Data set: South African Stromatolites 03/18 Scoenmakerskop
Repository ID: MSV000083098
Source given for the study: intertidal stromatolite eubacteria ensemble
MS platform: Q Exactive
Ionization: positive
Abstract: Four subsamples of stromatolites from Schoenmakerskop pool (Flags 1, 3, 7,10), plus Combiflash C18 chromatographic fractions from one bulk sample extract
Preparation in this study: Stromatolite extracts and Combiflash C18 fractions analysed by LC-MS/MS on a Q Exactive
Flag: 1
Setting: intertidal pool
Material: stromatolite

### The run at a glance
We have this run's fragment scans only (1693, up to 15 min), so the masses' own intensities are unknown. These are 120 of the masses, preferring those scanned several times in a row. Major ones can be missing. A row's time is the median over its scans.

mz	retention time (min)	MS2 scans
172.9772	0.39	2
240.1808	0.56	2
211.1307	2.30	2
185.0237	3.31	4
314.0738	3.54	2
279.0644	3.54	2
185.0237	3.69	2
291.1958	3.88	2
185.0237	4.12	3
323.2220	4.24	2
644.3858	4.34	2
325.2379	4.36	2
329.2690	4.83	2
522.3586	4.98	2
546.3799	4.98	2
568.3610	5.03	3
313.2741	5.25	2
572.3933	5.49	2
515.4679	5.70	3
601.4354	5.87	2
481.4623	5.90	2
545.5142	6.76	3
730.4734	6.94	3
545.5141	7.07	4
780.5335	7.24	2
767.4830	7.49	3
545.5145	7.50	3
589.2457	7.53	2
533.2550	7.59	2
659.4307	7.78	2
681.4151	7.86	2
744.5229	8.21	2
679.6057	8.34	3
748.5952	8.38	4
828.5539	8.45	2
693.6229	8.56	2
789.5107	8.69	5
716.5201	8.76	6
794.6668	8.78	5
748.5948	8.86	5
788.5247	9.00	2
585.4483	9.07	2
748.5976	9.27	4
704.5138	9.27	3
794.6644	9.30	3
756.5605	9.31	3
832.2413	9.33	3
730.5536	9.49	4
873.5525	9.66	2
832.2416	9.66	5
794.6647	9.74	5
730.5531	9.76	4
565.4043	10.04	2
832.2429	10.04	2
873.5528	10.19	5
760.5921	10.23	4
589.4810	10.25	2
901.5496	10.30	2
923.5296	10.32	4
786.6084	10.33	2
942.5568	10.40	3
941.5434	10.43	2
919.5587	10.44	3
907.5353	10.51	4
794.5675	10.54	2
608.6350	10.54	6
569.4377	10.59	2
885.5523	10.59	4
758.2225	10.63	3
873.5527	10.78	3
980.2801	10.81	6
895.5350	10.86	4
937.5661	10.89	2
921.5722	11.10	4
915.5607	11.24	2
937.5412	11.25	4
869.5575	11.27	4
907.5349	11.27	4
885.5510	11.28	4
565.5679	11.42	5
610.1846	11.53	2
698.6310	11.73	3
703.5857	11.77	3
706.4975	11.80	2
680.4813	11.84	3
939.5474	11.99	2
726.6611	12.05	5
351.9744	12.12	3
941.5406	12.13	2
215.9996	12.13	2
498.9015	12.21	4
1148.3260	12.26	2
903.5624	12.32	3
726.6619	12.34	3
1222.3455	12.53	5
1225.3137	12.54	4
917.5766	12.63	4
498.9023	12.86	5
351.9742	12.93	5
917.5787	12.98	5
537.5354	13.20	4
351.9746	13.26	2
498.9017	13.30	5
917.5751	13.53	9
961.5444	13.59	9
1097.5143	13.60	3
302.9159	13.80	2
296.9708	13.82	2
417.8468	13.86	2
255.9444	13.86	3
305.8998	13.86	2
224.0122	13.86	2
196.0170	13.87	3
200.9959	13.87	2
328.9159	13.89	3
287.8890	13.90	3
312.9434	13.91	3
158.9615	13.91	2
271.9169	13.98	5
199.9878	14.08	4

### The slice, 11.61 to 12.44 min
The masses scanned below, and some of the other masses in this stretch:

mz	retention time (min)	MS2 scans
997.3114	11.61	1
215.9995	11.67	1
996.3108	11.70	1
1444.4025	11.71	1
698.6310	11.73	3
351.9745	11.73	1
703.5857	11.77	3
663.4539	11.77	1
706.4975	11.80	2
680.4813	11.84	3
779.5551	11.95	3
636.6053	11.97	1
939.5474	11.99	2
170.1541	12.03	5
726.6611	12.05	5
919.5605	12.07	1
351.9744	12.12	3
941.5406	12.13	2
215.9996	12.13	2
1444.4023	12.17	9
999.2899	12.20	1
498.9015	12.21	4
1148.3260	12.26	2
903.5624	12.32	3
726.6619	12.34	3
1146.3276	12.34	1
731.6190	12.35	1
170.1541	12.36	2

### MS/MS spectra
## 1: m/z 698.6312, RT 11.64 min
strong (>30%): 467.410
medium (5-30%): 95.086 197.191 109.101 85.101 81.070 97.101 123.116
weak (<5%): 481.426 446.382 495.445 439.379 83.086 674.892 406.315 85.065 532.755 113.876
Level 3: TG 39:0 | C42H80O6 | [M+NH4]+. Only the total of carbons and double bonds is known.
Assigned peaks:
  81.070 C6H9+
  85.101 C6H13+
  95.086 C7H11+
  97.101 C7H13+
  109.101 C8H13+
  123.116 C9H15+
  197.191 C13H25O+
  439.379 C27H51O4+
  467.410 C29H55O4+
  481.426 C30H57O4+

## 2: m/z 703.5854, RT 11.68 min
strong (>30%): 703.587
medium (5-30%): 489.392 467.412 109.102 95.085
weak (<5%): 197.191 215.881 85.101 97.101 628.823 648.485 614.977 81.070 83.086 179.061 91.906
Elutes with scan 1, and together they fit one molecule, C42H80O6, as [M+NH4]+ there and [M+Na]+ here. The ion is then C42H80NaO6+.
Assigned peaks:
  81.070 C6H9+
  83.086 C6H11+
  85.101 C6H13+
  95.085 C7H11+
  97.101 C7H13+
  109.102 C8H13+
  197.191 C13H25O+
  467.412 C29H55O4+
  489.392 C29H54NaO4+
  703.587 C42H80NaO6+ (precursor)

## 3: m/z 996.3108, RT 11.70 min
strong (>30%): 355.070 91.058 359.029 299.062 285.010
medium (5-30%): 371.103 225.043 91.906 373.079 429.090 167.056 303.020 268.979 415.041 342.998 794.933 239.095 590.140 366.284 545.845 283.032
Likely siloxane background ion. (p = 0.95)

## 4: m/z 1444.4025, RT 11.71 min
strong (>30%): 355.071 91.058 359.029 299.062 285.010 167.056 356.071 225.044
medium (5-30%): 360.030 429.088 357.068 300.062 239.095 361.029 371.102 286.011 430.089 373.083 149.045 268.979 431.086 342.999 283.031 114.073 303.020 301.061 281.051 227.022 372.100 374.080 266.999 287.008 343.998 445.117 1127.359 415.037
Likely siloxane background ion. (p = 0.95)

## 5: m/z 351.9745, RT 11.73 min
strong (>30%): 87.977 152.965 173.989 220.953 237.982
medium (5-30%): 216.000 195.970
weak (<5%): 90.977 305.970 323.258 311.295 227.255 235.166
Likely inorganic or metal-containing ion. (p = 0.80)

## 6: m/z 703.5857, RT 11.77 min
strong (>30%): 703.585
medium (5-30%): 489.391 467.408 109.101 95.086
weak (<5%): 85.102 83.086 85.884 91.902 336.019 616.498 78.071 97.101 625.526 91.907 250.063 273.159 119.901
Elutes with scan 1, and the two masses fit one molecule, C42H80O6, as [M+NH4]+ there and [M+Na]+ here. The ion is then C42H80NaO6+.
Assigned peaks:
  83.086 C6H11+
  85.102 C6H13+
  95.086 C7H11+
  97.101 C7H13+
  109.101 C8H13+
  489.391 C29H54NaO4+
  703.585 C42H80NaO6+ (precursor)

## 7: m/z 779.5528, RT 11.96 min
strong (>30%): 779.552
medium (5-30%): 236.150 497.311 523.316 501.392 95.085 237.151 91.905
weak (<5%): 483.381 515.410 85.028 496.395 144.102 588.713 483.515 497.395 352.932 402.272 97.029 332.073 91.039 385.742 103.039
By mass alone: 103.039 C4H7O3+, 97.029 C5H5O2+, 95.085 C7H11+, 91.039 C3H7O3+, 85.028 C4H5O2+.

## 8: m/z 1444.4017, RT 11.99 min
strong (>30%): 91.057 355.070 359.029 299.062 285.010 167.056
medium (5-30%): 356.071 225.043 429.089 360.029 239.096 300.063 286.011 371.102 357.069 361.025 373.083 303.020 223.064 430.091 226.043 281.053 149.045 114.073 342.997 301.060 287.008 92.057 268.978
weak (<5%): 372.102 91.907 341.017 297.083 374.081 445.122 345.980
Likely siloxane background ion. (p = 0.95)

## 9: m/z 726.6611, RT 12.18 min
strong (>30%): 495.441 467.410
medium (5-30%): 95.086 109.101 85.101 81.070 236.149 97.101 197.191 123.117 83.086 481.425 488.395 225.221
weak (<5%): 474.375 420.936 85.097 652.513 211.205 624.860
Level 3: TG 41:0 | C44H84O6 | [M+NH4]+.
Assigned peaks:
  81.070 C6H9+
  83.086 C6H11+
  85.101 C6H13+
  95.086 C7H11+
  97.101 C7H13+
  109.101 C8H13+
  123.117 C9H15+
  197.191 C13H25O+
  225.221 C15H29O+
  236.149 C10H22NO5+
  467.410 C29H55O4+
  481.425 C30H57O4+
  488.395 C27H54NO6+
  495.441 C31H59O4+

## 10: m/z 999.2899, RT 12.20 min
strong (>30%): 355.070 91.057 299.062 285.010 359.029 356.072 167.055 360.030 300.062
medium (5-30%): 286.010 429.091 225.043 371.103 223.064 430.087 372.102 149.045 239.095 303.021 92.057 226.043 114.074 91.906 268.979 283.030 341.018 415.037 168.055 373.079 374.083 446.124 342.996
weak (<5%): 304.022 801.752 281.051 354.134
Likely siloxane background ion. (p = 0.95)

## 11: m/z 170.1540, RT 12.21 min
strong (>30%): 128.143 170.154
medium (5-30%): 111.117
Likely formula C10H19NO ([M+H]+, ion C10H20NO+). (p = 0.92).
Assigned peaks:
  111.117 C8H15+ (C2H5NO lost)
  128.143 C8H18N+ (C2H2O lost)
  170.154 C10H20NO+ (precursor)

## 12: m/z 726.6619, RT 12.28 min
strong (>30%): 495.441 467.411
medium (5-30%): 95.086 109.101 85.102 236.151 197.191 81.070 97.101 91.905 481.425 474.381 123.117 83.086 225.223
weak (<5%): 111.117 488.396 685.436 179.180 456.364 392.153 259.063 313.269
[M+NH4]+ of TG 41:0, C44H84O6 (rule-based lipid annotation).
Assigned peaks:
  81.070 C6H9+
  83.086 C6H11+
  85.102 C6H13+
  95.086 C7H11+
  97.101 C7H13+
  109.101 C8H13+
  111.117 C8H15+
  123.117 C9H15+
  197.191 C13H25O+
  236.151 C10H22NO5+
  467.411 C29H55O4+
  474.381 C26H52NO6+
  481.425 C30H57O4+
  495.441 C31H59O4+

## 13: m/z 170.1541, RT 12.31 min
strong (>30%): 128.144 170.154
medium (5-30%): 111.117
Likely formula C10H19NO ([M+H]+, ion C10H20NO+). (p = 0.92).
Assigned peaks:
  111.117 C8H15+ (C2H5NO lost)
  128.144 C8H18N+ (C2H2O lost)
  170.154 C10H20NO+ (precursor)

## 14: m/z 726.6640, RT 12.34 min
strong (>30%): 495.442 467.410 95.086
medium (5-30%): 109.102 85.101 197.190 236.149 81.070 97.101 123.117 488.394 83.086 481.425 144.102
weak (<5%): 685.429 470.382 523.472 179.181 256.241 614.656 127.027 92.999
[M+NH4]+ of TG 41:0, C44H84O6 (rule-based lipid annotation).
Assigned peaks:
  81.070 C6H9+
  83.086 C6H11+
  85.101 C6H13+
  95.086 C7H11+
  97.101 C7H13+
  109.102 C8H13+
  123.117 C9H15+
  144.102 C7H14NO2+
  197.190 C13H25O+
  236.149 C10H22NO5+
  467.410 C29H55O4+
  470.382 C27H52NO5+
  481.425 C30H57O4+
  488.394 C27H54NO6+
  495.442 C31H59O4+
  523.472 C33H63O4+

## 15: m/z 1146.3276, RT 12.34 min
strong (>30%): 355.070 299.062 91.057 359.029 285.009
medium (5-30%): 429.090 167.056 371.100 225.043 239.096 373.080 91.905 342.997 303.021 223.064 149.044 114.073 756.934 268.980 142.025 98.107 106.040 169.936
Likely siloxane background ion. (p = 0.95)

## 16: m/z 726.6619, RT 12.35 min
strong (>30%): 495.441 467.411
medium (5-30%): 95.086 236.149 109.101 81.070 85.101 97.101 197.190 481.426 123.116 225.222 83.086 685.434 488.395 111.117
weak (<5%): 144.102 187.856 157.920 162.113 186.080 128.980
[M+NH4]+ of TG 41:0, C44H84O6 (rule-based lipid annotation).
Assigned peaks:
  81.070 C6H9+
  83.086 C6H11+
  85.101 C6H13+
  95.086 C7H11+
  97.101 C7H13+
  109.101 C8H13+
  111.117 C8H15+
  123.116 C9H15+
  144.102 C7H14NO2+
  197.190 C13H25O+
  225.222 C15H29O+
  236.149 C10H22NO5+
  467.411 C29H55O4+
  481.426 C30H57O4+
  488.395 C27H54NO6+
  495.441 C31H59O4+

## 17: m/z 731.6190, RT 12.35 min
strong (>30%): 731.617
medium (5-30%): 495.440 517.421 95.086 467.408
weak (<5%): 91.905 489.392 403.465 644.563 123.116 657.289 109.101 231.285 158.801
Elutes with scan 12, and the two masses fit one molecule, C44H84O6, as [M+NH4]+ there and [M+Na]+ here. So this ion is probably C44H84NaO6+.
Assigned peaks:
  95.086 C7H11+
  109.101 C8H13+
  123.116 C9H15+
  489.392 C29H54NaO4+
  731.617 C44H84NaO6+ (precursor)

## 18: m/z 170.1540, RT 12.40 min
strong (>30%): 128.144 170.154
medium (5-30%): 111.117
Likely formula C10H19NO ([M+H]+, ion C10H20NO+). (p = 0.92).
Assigned peaks:
  111.117 C8H15+ (C2H5NO lost)
  128.144 C8H18N+ (C2H2O lost)
  170.154 C10H20NO+ (precursor)

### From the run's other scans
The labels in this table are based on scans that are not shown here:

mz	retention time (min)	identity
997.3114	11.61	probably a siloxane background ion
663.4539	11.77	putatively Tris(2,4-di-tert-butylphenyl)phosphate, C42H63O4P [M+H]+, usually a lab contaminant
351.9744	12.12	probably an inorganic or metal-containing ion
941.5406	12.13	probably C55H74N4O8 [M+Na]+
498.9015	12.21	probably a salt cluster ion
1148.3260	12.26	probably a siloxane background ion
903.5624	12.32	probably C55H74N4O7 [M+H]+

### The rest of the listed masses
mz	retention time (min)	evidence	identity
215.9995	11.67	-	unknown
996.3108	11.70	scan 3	probably a siloxane background ion
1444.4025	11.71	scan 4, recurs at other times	probably a siloxane background ion (perhaps background, or a peak's tail)
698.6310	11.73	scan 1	TG 39:0, C42H80O6 [M+NH4]+
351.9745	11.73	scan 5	probably an inorganic or metal-containing ion
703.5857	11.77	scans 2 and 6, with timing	probably [M+Na]+ of the molecule that gives 698.6310 (TG 39:0)
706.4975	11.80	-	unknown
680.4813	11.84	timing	probably [M+NH4]+ of the molecule that gives 663.4539 (putatively Tris(2,4-di-tert-butylphenyl)phosphate), usually a lab contaminant
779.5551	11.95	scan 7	unknown
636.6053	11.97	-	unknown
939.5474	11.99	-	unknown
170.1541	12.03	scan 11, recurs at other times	probably C10H19NO [M+H]+ (perhaps background, or a peak's tail)
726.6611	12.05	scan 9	TG 41:0, C44H84O6 [M+NH4]+
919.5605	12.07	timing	probably [M+H]+ of the molecule that gives 941.5406 (C55H74N4O8)
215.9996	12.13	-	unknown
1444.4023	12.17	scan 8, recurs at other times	probably a siloxane background ion (perhaps background, or a peak's tail)
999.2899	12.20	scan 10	probably a siloxane background ion
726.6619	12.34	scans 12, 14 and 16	TG 41:0, C44H84O6 [M+NH4]+
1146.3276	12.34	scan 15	probably a siloxane background ion
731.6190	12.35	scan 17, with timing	probably [M+Na]+ of the molecule that gives 726.6619 (TG 41:0)
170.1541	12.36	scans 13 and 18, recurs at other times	probably C10H19NO [M+H]+ (perhaps background, or a peak's tail)

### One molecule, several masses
- At 11.73 min, 2 masses probably come from one molecule, TG 39:0 (C42H80O6): 698.6310 [M+NH4]+ and 703.5857 [M+Na]+.
- At 11.77 min, 2 masses probably come from one molecule, putatively Tris(2,4-di-tert-butylphenyl)phosphate (C42H63O4P), usually a lab contaminant: 663.4539 [M+H]+ and 680.4813 [M+NH4]+.
- At 12.13 min, 2 masses probably come from one molecule, C55H74N4O8: 941.5406 [M+Na]+ and 919.5605 [M+H]+.
- At 12.34 min, 2 masses probably come from one molecule, TG 41:0 (C44H84O6): 726.6619 [M+NH4]+ and 731.6190 [M+Na]+.